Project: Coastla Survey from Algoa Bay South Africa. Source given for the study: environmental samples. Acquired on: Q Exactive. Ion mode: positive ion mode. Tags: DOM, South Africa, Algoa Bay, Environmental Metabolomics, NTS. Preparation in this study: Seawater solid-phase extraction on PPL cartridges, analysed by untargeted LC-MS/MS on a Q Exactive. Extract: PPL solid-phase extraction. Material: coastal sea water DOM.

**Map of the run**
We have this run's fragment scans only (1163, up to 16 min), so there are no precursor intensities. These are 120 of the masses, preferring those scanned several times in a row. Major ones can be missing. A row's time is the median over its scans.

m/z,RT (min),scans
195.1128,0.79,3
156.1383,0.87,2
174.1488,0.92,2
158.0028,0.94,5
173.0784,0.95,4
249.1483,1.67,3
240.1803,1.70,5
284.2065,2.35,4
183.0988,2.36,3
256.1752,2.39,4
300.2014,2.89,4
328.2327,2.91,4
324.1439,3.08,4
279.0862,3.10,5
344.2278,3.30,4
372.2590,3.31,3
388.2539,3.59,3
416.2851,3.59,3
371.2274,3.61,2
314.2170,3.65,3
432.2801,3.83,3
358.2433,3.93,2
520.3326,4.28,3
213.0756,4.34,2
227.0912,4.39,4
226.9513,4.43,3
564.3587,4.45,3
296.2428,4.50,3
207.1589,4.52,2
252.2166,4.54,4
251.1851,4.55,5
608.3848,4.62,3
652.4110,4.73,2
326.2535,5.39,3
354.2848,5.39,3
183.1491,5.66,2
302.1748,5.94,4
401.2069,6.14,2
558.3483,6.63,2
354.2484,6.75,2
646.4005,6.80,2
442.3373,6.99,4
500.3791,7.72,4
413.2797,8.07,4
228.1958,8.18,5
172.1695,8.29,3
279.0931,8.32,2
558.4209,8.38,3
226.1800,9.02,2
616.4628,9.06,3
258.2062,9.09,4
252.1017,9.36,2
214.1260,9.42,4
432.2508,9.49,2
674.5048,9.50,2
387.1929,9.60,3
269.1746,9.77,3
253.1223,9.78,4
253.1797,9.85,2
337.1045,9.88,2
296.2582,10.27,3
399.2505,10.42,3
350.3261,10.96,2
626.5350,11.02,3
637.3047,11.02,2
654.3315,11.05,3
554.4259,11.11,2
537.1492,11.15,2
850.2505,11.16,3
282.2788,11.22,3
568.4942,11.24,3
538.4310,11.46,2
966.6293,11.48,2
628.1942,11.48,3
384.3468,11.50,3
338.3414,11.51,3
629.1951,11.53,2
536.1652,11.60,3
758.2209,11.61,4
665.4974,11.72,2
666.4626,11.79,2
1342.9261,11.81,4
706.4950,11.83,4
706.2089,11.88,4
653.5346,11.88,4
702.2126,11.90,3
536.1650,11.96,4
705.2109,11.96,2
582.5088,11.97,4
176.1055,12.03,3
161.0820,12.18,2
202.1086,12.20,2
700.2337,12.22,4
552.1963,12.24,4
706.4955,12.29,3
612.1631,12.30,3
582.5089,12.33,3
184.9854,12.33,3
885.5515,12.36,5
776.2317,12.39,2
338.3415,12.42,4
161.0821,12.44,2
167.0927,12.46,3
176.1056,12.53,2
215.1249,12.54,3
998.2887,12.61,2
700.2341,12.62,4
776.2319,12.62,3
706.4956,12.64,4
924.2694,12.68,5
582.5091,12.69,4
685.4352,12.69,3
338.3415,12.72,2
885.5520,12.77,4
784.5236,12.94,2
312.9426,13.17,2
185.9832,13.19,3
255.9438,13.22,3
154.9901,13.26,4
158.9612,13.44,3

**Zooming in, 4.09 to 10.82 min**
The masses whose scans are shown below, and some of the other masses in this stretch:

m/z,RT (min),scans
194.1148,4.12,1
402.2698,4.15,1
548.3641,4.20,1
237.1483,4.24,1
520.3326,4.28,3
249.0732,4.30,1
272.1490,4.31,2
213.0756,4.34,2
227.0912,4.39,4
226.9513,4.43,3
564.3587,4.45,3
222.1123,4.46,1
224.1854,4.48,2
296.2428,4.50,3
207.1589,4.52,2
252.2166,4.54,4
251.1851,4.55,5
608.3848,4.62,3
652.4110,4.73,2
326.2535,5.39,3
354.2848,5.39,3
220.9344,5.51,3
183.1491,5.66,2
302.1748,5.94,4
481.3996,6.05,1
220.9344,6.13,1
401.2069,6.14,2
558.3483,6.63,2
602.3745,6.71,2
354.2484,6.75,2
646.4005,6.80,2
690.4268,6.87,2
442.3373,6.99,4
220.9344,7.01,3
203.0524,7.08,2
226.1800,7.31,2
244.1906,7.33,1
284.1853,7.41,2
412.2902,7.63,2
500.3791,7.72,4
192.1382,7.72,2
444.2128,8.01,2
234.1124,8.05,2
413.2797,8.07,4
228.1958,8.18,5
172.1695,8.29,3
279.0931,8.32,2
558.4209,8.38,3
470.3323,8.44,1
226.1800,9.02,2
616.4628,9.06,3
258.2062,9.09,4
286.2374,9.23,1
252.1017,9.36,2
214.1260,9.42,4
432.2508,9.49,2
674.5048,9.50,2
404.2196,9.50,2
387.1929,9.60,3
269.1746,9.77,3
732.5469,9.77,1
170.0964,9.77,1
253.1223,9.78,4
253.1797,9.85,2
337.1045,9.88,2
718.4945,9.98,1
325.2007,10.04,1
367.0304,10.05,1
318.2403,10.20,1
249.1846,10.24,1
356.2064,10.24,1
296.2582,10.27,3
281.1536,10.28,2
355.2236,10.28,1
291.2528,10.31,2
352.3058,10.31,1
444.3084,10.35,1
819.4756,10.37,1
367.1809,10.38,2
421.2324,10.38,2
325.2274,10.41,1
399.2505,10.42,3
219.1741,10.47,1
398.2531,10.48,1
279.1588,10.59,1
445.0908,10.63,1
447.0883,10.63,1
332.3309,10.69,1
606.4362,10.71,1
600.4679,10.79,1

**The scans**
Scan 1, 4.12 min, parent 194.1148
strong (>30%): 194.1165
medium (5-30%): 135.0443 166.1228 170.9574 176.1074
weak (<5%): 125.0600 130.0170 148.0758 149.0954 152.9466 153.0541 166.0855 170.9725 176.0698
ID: The ion is C9H17NNaO2+. This ion alone may not settle the call.

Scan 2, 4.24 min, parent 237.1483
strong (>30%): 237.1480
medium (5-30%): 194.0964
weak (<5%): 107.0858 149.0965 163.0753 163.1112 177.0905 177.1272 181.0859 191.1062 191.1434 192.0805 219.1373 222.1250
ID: C14H21O3+; most likely C14H20O3 as [M+H]+. No structure assigned. Confidence 0.77.
Annotated peaks: 107.0858 C8H11+; 149.0965 C10H13O+ loss of C4H8O2; 163.0753 C10H11O2+ loss of C4H10O; 177.1272 C12H17O+ loss of C2H4O2; 181.0859 C10H13O3+ loss of C4H8; 191.1434 C13H19O+ loss of CH2O2; 222.1250 C13H18O3+•; 237.1480 precursor

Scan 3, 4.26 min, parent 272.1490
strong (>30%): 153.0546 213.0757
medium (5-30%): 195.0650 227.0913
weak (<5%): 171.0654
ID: The ion is C13H22NO5+. Confidence 0.99.
Annotated peaks: 153.0546 C8H9O3+; 171.0654 C8H11O4+; 195.0650 C10H11O4+; 213.0757 C10H13O5+ loss of C3H9N; 227.0913 C11H15O5+ loss of C2H7N

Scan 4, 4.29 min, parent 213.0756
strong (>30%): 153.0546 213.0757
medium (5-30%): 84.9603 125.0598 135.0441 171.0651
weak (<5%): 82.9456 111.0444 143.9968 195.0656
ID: The ion is C10H13O5+. Confidence 1.00.
Annotated peaks: 111.0444 C6H7O2+; 125.0598 C7H9O2+ loss of C3H4O3; 135.0441 C8H7O2+ loss of C2H6O3; 153.0546 C8H9O3+ loss of C2H4O2; 171.0651 C8H11O4+ loss of C2H2O; 195.0656 C10H11O4+ loss of H2O; 213.0757 precursor

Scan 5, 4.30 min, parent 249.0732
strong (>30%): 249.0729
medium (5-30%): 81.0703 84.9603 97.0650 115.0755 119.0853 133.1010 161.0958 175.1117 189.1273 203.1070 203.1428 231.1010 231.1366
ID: The ion is C11H14NaO5+. This ion alone may not settle the call.

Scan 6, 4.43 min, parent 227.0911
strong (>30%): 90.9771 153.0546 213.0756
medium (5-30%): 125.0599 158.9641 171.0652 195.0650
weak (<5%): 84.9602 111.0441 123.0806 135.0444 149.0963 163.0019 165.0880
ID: C11H15O5+; most likely C11H14O5 as [M+H]+. No structure assigned. Confidence 0.94.
Structure candidates for C11H14O5 [M+H]+, most likely first: COC(=O)C(C(C)=O)=C1C(=O)OCC1(C)C (6%); dimethyl 2,3-dimethyl-5-oxocyclopentene-1,3-dicarboxylate, COC(=O)C1=C(C)C(C)(C(=O)OC)CC1=O (4%); none of these (90%)
Annotated peaks: 111.0441 C6H7O2+; 123.0806 C8H11O+; 125.0599 C7H9O2+; 149.0963 C10H13O+ loss of CH2O4; 153.0546 C8H9O3+ loss of C3H6O2; 171.0652 C8H11O4+ loss of C3H4O; 195.0650 C10H11O4+ loss of CH4O; 213.0756 C10H13O5+ loss of CH2

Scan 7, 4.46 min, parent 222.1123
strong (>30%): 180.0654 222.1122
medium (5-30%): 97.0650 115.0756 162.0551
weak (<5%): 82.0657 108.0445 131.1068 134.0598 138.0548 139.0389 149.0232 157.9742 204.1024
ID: C12H16NO3+; most likely C12H15NO3 as [M+H]+. No structure assigned. Confidence 0.89.
Annotated peaks: 82.0657 C5H8N+; 97.0650 C6H9O+; 108.0445 C6H6NO+; 115.0756 C6H11O2+; 134.0598 C8H8NO+ loss of C4H8O2; 138.0548 C7H8NO2+ loss of C5H8O; 139.0389 C7H7O3+ loss of C5H9N; 149.0232 C8H5O3+ loss of C4H11N; 162.0551 C9H8NO2+ loss of C3H8O; 180.0654 C9H10NO3+ loss of C3H6; 204.1024 C12H14NO2+ loss of H2O; 222.1122 precursor

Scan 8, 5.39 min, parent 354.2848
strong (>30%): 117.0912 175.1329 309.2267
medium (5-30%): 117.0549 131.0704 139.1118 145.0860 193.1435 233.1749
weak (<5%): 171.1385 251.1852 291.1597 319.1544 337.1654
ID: C17H40NO6+; most likely C17H36O6 as [M+NH4]+. No structure assigned. Confidence 0.94. Class: Organooxygen compounds.
Structure candidates for C17H36O6 [M+NH4]+, most likely first: CCOCC(C)OCC(C)OCC(C)OCC(C)OCC(C)O (43%); CCOC(C)COC(C)COC(C)COC(C)COC(C)CO (11%); CCOCCCOCCCOCCCOCCCOCCCO (in silico) (3%); none of these (43%)
Annotated peaks: 117.0549 C5H9O3+; 117.0912 C6H13O2+; 131.0704 C6H11O3+; 139.1118 C9H15O+; 145.0860 C7H13O3+; 171.1385 C10H19O2+; 175.1329 C9H19O3+; 193.1435 C9H21O4+; 251.1852 C12H27O5+

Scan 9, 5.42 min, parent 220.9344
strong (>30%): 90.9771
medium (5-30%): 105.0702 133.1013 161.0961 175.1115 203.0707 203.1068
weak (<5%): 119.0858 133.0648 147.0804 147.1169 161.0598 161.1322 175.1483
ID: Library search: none. No formula scored well.

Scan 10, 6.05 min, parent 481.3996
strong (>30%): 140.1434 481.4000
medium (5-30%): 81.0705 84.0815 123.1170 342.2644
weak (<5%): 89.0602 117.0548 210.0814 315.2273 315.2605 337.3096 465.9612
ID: C28H52N2O4, [M+H]+: Bis(2,2,6,6-tetramethyl-4-piperidyl)sebacate or an isomer (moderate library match). CC1(C)CC(OC(=O)CCCCCCCCC(=O)OC2CC(C)(C)NC(C)(C)C2)CC(C)(C)N1. Compound class: Fatty Acyls.
Annotated peaks: 81.0705 C6H9+; 84.0815 C5H10N+; 123.1170 C9H15+; 140.1434 C9H18N+; 342.2644 C19H36NO4+; 481.4000 precursor

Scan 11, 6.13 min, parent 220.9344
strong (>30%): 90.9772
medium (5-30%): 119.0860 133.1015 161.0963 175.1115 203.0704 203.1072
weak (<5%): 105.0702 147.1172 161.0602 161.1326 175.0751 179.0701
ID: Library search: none. No formula scored well.

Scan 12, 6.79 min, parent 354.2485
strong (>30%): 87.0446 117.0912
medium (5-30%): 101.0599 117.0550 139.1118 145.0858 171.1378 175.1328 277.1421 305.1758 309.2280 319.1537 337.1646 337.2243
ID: C16H36NO7+; most likely C16H32O7 as [M+NH4]+. No structure assigned. Confidence 0.93.
Annotated peaks: 87.0446 C4H7O2+; 101.0599 C5H9O2+; 117.0550 C5H9O3+; 117.0912 C6H13O2+; 139.1118 C9H15O+; 145.0858 C7H13O3+; 171.1378 C10H19O2+; 175.1328 C9H19O3+; 309.2280 C15H33O6+ loss of CH3NO

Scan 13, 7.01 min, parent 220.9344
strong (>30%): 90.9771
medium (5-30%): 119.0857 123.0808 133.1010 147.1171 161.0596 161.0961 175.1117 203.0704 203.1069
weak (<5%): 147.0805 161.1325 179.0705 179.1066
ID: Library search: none. No formula scored well.

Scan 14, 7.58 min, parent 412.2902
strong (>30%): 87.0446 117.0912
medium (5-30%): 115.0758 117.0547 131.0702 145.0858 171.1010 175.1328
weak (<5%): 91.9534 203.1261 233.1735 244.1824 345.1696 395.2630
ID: C19H42NO8+; most likely C19H38O8 as [M+NH4]+. No structure assigned. Confidence 0.94.
Structure candidates for C19H38O8 [M+NH4]+, most likely first: CC(O)COC(C)COC(C)COC(C)COC(C)COC(C)COC=O (in silico) (14%); CC(COC(C)COC(C)COC(C)COC(C)COC(C)CO)OC=O (in silico) (6%); none of these (80%)
Annotated peaks: 87.0446 C4H7O2+; 115.0758 C6H11O2+; 117.0547 C5H9O3+; 117.0912 C6H13O2+; 131.0702 C6H11O3+; 145.0858 C7H13O3+; 175.1328 C9H19O3+

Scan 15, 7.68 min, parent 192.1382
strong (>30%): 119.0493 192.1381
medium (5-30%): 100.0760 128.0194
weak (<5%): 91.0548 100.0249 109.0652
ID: The ion is C12H18NO+. Confidence 1.00. Class: Benzene and substituted derivatives.
Annotated peaks: 91.0548 C7H7+; 100.0760 C5H10NO+ loss of C7H8; 119.0493 C8H7O+ loss of C4H11N; 192.1381 precursor

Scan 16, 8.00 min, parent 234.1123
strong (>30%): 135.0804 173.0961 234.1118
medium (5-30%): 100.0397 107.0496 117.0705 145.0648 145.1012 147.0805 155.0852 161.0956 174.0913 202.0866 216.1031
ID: C13H16NO3+; most likely C13H15NO3 as [M+H]+. No structure assigned. Confidence 0.93. Class: Phenol ethers.
Annotated peaks: 100.0397 C4H6NO2+; 107.0496 C7H7O+; 117.0705 C9H9+; 135.0804 C9H11O+ loss of C4H5NO2; 145.0648 C10H9O+ loss of C3H7NO2; 145.1012 C11H13+ loss of C2H3NO3; 147.0805 C10H11O+ loss of C3H5NO2; 155.0852 C12H11+ loss of CH5NO3; 161.0956 C11H13O+ loss of C2H3NO2; 173.0961 C12H13O+ loss of CH3NO2; 174.0913 C11H12NO+ loss of C2H4O2; 202.0866 C12H12NO2+ loss of CH4O; 216.1031 C13H14NO2+ loss of H2O; 234.1118 precursor

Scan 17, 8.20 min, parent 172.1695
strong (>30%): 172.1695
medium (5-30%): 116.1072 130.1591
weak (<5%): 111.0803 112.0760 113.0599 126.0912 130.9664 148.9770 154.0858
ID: C10H22NO+; most likely C10H21NO as [M+H]+. No structure assigned. Confidence 0.97. Class: Carboxylic acids and derivatives.
Structure candidates for C10H21NO [M+H]+, most likely first: N,N-Dibutylacetamide, CCCCN(CCCC)C(C)=O (17%); none of these (83%)
Annotated peaks: 116.1072 C6H14NO+ loss of C4H8; 130.1591 C8H20N+ loss of C2H2O; 172.1695 precursor

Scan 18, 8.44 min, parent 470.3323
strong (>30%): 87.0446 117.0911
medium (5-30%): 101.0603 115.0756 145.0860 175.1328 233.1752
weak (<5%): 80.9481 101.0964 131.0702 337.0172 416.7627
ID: C22H48NO9+; most likely C22H44O9 as [M+NH4]+. No structure assigned. Confidence 0.96.
Annotated peaks: 87.0446 C4H7O2+; 101.0603 C5H9O2+; 101.0964 C6H13O+; 115.0756 C6H11O2+; 117.0911 C6H13O2+; 131.0702 C6H11O3+; 145.0860 C7H13O3+; 175.1328 C9H19O3+; 233.1752 C12H25O4+

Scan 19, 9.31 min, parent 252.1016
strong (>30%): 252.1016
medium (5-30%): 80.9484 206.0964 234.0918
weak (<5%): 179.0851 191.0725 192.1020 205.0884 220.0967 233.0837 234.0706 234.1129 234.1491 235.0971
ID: C16H14NO2+; most likely C16H13NO2 as [M+H]+. No structure assigned. Confidence 0.94.
Annotated peaks: 179.0851 C14H11+ loss of C2H3NO2; 205.0884 C15H11N+•; 206.0964 C15H12N+ loss of CH2O2; 233.0837 C16H11NO+•; 234.0918 C16H12NO+ loss of H2O; 252.1016 precursor

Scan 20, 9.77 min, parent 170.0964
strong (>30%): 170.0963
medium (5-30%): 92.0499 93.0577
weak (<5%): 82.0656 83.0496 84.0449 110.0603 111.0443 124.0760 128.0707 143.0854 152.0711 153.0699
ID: The ion is C12H12N+. Confidence 1.00. Class: Benzene and substituted derivatives.
Annotated peaks: 82.0656 C5H8N+ loss of C7H4; 92.0499 C6H6N+ loss of C6H6; 93.0577 C6H7N+•; 143.0854 C11H11+ loss of HCN; 153.0699 C12H9+ loss of NH3; 170.0963 precursor

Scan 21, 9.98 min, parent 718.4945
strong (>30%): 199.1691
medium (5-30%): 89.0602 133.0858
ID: [M+NH4]+ of C34H68O14; best candidate, uncertain: CCCCCCCCCC(=O)OCCOCCOCCOCCOCCOCCOCCOCCOCCOCCOCCOCCO. Confidence 0.61. Class: Fatty Acyls.
Structure candidates for C34H68O14 [M+NH4]+, most likely first: CCCCCCCCCC(=O)OCCOCCOCCOCCOCCOCCOCCOCCOCCOCCOCCOCCO (61%); none of these (39%)
Annotated peaks: 89.0602 C4H9O2+; 133.0858 C6H13O3+; 199.1691 C12H23O2+

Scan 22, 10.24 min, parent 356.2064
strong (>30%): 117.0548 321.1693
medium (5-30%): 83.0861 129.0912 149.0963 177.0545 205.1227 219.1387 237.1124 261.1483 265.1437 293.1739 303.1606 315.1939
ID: C18H30NO6+; most likely C18H26O6 as [M+NH4]+. No structure assigned. Confidence 0.86.
Annotated peaks: 83.0861 C6H11+; 117.0548 C5H9O3+; 129.0912 C7H13O2+; 149.0963 C10H13O+; 177.0545 C10H9O3+; 205.1227 C13H17O2+; 219.1387 C14H19O2+; 237.1124 C13H17O4+; 261.1483 C16H21O3+; 265.1437 C15H21O4+ loss of C3H9NO2; 303.1606 C18H23O4+ loss of 2 H2O + NH3

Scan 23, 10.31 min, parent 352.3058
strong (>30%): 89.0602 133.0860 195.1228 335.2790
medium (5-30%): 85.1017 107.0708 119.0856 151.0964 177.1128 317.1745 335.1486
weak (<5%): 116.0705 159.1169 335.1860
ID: C18H42NO5+; most likely C18H38O5 as [M+NH4]+. No structure assigned. Confidence 0.95. Class: Organooxygen compounds.
Structure candidates for C18H38O5 [M+NH4]+, most likely first: 2-[2-[2-(2-decoxyethoxy)ethoxy]ethoxy]ethanol, CCCCCCCCCCOCCOCCOCCOCCO (37%); 2-[2-[2-[2-(8-methylnonoxy)ethoxy]ethoxy]ethoxy]ethanol, CC(C)CCCCCCCOCCOCCOCCOCCO (5%); none of these (58%)
Annotated peaks: 85.1017 C6H13+; 107.0708 C4H11O3+; 119.0856 C9H11+; 151.0964 C6H15O4+; 159.1169 C12H15+; 195.1228 C8H19O5+

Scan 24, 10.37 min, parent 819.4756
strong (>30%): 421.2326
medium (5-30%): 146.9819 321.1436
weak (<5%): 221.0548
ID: The ion is C36H78NaO14P2+. Confidence 0.99. Class: Organic phosphoric acids and derivatives.
Annotated peaks: 221.0548 C6H15NaO5P+; 321.1436 C12H27NaO6P+; 421.2326 C18H39NaO7P+

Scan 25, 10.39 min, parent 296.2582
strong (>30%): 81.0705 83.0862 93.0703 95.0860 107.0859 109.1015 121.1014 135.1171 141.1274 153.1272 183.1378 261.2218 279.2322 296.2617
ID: The ion is C18H34NO2+. Confidence 1.00.
Annotated peaks: 81.0705 C6H9+; 83.0862 C6H11+; 93.0703 C7H9+; 95.0860 C7H11+; 107.0859 C8H11+; 109.1015 C8H13+; 121.1014 C9H13+; 135.1171 C10H15+; 141.1274 C9H17O+; 153.1272 C10H17O+; 183.1378 C11H19O2+; 261.2218 C18H29O+ loss of H2O + NH3; 279.2322 C18H31O2+ loss of NH3; 296.2617 precursor

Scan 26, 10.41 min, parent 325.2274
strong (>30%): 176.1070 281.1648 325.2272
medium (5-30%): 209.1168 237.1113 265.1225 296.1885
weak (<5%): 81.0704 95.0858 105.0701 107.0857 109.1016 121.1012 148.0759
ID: The ion is C21H29N2O+. Confidence 1.00. Class: Benzene and substituted derivatives.
Annotated peaks: 81.0704 C6H9+; 95.0858 C7H11+; 105.0701 C8H9+; 107.0857 C8H11+; 109.1016 C8H13+; 121.1012 C9H13+; 148.0759 C9H10NO+; 176.1070 C11H14NO+; 281.1648 C18H21N2O+ loss of C3H8; 296.1885 C19H24N2O+•; 325.2272 precursor

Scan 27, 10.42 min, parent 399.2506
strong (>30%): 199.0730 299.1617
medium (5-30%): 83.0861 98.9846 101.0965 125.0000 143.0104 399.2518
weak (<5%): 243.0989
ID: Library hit: Tri(butoxyethyl)phosphate; C18H39O7P; [M+H]+; O(CCCC)CCOP(=O)(OCCOCCCC)OCCOCCCC. Compound class: Organic phosphoric acids and derivatives.
Annotated peaks: 83.0861 C6H11+; 98.9846 H4O4P+; 101.0965 C6H13O+; 125.0000 C2H6O4P+; 143.0104 C2H8O5P+; 199.0730 C6H16O5P+; 299.1617 C12H28O6P+; 399.2518 precursor

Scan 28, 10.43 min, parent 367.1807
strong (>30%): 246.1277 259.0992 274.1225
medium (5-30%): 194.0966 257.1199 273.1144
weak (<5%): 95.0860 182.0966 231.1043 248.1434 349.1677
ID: C25H23N2O+; most likely C25H22N2O as [M+H]+. No structure assigned. Confidence 0.73.
Annotated peaks: 194.0966 C14H12N+; 246.1277 C18H16N+; 257.1199 C19H15N+•; 259.0992 C18H13NO+•; 274.1225 C19H16NO+ loss of C6H7N

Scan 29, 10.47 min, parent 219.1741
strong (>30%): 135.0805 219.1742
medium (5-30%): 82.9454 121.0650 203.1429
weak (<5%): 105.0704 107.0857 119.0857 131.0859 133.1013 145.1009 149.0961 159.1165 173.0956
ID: The ion is C15H23O+. Confidence 1.00.
Annotated peaks: 105.0704 C8H9+; 107.0857 C8H11+; 119.0857 C9H11+; 121.0650 C8H9O+ loss of C7H14; 131.0859 C10H11+ loss of C5H12O; 133.1013 C10H13+ loss of C5H10O; 135.0805 C9H11O+ loss of C6H12; 145.1009 C11H13+ loss of C4H10O; 149.0961 C10H13O+ loss of C5H10; 159.1165 C12H15+ loss of C3H8O; 203.1429 C14H19O+ loss of CH4; 219.1742 precursor

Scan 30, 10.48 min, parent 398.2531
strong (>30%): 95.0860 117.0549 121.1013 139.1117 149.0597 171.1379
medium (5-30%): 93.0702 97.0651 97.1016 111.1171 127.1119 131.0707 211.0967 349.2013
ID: C21H36NO6+; most likely C21H32O6 as [M+NH4]+. No structure assigned. Confidence 0.94. Class: Benzene and substituted derivatives.
Annotated peaks: 93.0702 C7H9+; 95.0860 C7H11+; 97.0651 C6H9O+; 97.1016 C7H13+; 111.1171 C8H15+; 117.0549 C5H9O3+; 121.1013 C9H13+; 127.1119 C8H15O+; 131.0707 C6H11O3+; 139.1117 C9H15O+; 149.0597 C9H9O2+; 171.1379 C10H19O2+; 211.0967 C11H15O4+; 349.2013 C20H29O5+

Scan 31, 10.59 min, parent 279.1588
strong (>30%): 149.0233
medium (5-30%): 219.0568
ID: Likely Dibutyl phthalate, CCCCOC(=O)c1ccccc1C(=O)OCCCC or a close isomer (C16H22O4, [M+H]+). Confidence 0.79. Class: Benzene and substituted derivatives.
Annotated peaks: 149.0233 C8H5O3+

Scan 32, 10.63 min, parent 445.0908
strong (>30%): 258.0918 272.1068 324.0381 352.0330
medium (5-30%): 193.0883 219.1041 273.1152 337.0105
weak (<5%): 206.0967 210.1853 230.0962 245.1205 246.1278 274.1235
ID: C25H22BrN2O+; most likely C25H21BrN2O as [M+H]+. No structure assigned.

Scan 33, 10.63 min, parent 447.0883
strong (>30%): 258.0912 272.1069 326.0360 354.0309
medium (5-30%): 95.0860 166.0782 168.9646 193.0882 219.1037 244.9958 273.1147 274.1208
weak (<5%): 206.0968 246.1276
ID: Best ion formula, uncertain: C25H22BrN2O+. The selected precursor is its M+2 isotope peak.

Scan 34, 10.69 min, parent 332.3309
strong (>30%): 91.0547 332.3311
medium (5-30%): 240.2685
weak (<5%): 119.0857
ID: The ion is C23H42N+. Confidence 1.00. Class: Benzene and substituted derivatives.
Annotated peaks: 91.0547 C7H7+; 240.2685 C16H34N+ loss of C7H8; 332.3311 precursor

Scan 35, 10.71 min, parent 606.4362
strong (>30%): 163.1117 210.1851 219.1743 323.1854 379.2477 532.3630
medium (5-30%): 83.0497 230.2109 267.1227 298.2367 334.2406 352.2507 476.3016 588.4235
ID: C35H60NO7+; most likely C35H59NO7 as [M+H]+. No structure assigned. Confidence 0.79.
Annotated peaks: 83.0497 C5H7O+; 163.1117 C11H15O+; 210.1851 C13H24NO+; 219.1743 C15H23O+; 267.1227 C14H19O5+; 323.1854 C18H27O5+; 476.3016 C27H42NO6+

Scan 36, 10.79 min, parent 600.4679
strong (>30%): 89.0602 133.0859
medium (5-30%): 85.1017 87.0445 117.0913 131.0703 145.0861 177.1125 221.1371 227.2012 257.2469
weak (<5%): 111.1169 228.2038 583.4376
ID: C30H66NO10+; most likely C30H62O10 as [M+NH4]+. No structure assigned. Confidence 0.94. Class: Organooxygen compounds.
Structure candidates for C30H62O10 [M+NH4]+, most likely first: CCCCCCCCCCOCC(C)OCC(C)OCCOCCOCCOCCOCCOCCOCCO (51%); Polidocanol, CCCCCCCCCCCCOCCOCCOCCOCCOCCOCCOCCOCCOCCO (3%); none of these (46%)
Annotated peaks: 85.1017 C6H13+; 87.0445 C4H7O2+; 89.0602 C4H9O2+; 111.1169 C8H15+; 117.0913 C6H13O2+; 131.0703 C6H11O3+; 133.0859 C6H13O3+; 145.0861 C7H13O3+; 177.1125 C8H17O4+; 227.2012 C14H27O2+

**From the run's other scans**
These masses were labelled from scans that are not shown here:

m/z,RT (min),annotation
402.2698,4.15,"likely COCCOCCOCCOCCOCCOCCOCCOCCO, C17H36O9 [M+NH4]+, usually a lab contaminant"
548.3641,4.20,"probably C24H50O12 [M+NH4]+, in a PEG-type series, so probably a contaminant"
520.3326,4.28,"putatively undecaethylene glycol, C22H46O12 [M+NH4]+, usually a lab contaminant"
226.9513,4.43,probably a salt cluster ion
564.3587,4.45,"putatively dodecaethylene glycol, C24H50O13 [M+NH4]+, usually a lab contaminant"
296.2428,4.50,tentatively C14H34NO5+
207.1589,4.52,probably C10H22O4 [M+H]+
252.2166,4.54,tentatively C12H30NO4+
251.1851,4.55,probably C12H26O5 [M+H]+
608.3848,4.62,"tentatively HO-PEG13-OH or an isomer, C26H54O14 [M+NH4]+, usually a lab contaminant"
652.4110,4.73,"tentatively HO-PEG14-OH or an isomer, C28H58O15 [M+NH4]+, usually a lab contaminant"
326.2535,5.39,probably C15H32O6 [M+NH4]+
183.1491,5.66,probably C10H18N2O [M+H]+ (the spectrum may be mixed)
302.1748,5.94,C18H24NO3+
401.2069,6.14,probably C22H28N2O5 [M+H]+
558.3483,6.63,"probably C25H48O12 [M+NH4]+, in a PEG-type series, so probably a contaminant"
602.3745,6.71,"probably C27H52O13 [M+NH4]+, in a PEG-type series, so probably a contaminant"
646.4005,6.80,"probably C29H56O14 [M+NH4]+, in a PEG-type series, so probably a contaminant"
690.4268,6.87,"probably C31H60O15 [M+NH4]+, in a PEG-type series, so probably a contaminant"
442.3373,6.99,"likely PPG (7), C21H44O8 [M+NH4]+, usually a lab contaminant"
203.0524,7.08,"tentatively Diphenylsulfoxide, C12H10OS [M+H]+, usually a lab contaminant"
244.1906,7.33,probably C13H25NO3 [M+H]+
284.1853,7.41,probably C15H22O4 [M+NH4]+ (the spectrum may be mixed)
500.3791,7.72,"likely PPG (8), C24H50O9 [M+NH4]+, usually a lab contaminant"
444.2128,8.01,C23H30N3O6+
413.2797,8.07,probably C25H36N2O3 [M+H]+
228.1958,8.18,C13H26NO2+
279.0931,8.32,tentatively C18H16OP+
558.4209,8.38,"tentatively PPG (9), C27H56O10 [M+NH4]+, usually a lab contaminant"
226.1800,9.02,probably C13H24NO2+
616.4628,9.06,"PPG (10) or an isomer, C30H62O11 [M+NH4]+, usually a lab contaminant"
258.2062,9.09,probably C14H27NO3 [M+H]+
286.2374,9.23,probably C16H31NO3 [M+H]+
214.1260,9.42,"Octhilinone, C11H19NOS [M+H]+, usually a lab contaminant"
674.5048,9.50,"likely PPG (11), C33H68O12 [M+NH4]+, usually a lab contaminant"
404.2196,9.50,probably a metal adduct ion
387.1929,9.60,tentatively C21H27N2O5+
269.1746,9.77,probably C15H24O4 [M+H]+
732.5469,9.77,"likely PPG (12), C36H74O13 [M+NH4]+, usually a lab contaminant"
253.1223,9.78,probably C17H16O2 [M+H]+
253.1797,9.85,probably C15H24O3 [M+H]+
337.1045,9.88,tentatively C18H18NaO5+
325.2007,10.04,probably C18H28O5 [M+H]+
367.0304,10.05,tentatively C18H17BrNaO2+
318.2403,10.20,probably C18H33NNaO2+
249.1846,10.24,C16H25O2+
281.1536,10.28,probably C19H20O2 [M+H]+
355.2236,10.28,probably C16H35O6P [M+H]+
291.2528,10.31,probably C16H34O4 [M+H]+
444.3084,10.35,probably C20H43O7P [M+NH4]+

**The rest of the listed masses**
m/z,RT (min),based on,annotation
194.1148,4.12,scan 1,probably C9H17NNaO2+
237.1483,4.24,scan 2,probably C14H20O3 [M+H]+
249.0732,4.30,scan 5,probably C11H14NaO5+
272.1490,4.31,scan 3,C13H22NO5+
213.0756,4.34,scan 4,C10H13O5+
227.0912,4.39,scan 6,probably C11H14O5 [M+H]+
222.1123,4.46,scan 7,probably C12H15NO3 [M+H]+
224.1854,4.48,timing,probably [M+NH4]+ of the molecule that gives 207.1589 (C10H22O4)
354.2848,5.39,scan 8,probably C17H36O6 [M+NH4]+
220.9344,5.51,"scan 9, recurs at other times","unknown (perhaps background, or a peak's tail)"
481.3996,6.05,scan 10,"tentatively Bis(2,2,6,6-tetramethyl-4-piperidyl)sebacate or an isomer, C28H52N2O4 [M+H]+, usually a lab contaminant"
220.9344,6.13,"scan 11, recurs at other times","unknown (perhaps background, or a peak's tail)"
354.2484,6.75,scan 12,probably C16H32O7 [M+NH4]+
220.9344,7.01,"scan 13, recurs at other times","unknown (perhaps background, or a peak's tail)"
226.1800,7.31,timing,probably [M+H-H2O]+ of the molecule that gives 244.1906 (C13H25NO3)
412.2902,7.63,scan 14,probably C19H38O8 [M+NH4]+
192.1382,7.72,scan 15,C12H18NO+
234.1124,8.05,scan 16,probably C13H15NO3 [M+H]+
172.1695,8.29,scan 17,probably C10H21NO [M+H]+
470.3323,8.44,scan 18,probably C22H44O9 [M+NH4]+
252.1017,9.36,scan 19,probably C16H13NO2 [M+H]+
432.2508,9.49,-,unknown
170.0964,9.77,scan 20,C12H12N+
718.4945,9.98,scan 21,"tentatively CCCCCCCCCC(=O)OCCOCCOCCOCCOCCOCCOCCOCCOCCOCCOCCOCCO, C34H68O14 [M+NH4]+, usually a lab contaminant"
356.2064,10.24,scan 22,probably C18H26O6 [M+NH4]+
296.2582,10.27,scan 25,C18H34NO2+
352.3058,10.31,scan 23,probably C18H38O5 [M+NH4]+
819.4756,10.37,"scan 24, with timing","probably [2M+Na]+ of the molecule that gives 399.2505 (putatively Tri(butoxyethyl)phosphate), usually a lab contaminant"
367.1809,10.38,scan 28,probably C25H22N2O [M+H]+
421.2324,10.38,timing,"probably [M+Na]+ of the molecule that gives 399.2505 (putatively Tri(butoxyethyl)phosphate), usually a lab contaminant"
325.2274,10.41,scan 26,C21H29N2O+
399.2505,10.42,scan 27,"putatively Tri(butoxyethyl)phosphate, C18H39O7P [M+H]+, usually a lab contaminant"
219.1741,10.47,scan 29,C15H23O+
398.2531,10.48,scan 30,probably C21H32O6 [M+NH4]+
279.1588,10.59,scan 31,"likely Dibutyl phthalate or an isomer, C16H22O4 [M+H]+, usually a lab contaminant"
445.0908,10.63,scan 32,probably C25H21BrN2O [M+H]+
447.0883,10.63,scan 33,perhaps an isotope peak of C25H22BrN2O+
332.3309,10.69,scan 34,C23H42N+
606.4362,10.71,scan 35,probably C35H59NO7 [M+H]+
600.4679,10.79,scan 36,"probably C30H62O10 [M+NH4]+, in a PEG-type series, so probably a contaminant"

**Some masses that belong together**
- At 4.52 min, 2 masses probably come from one molecule, C10H22O4: 207.1589 [M+H]+ and 224.1854 [M+NH4]+.
- At 7.33 min, 2 masses probably come from one molecule, C13H25NO3: 244.1906 [M+H]+ and 226.1800 [M+H-H2O]+.
- At 10.42 min, 3 masses probably come from one molecule, putatively Tri(butoxyethyl)phosphate (C18H39O7P), usually a lab contaminant: 399.2505 [M+H]+, 421.2324 [M+Na]+ and 819.4756 [2M+Na]+.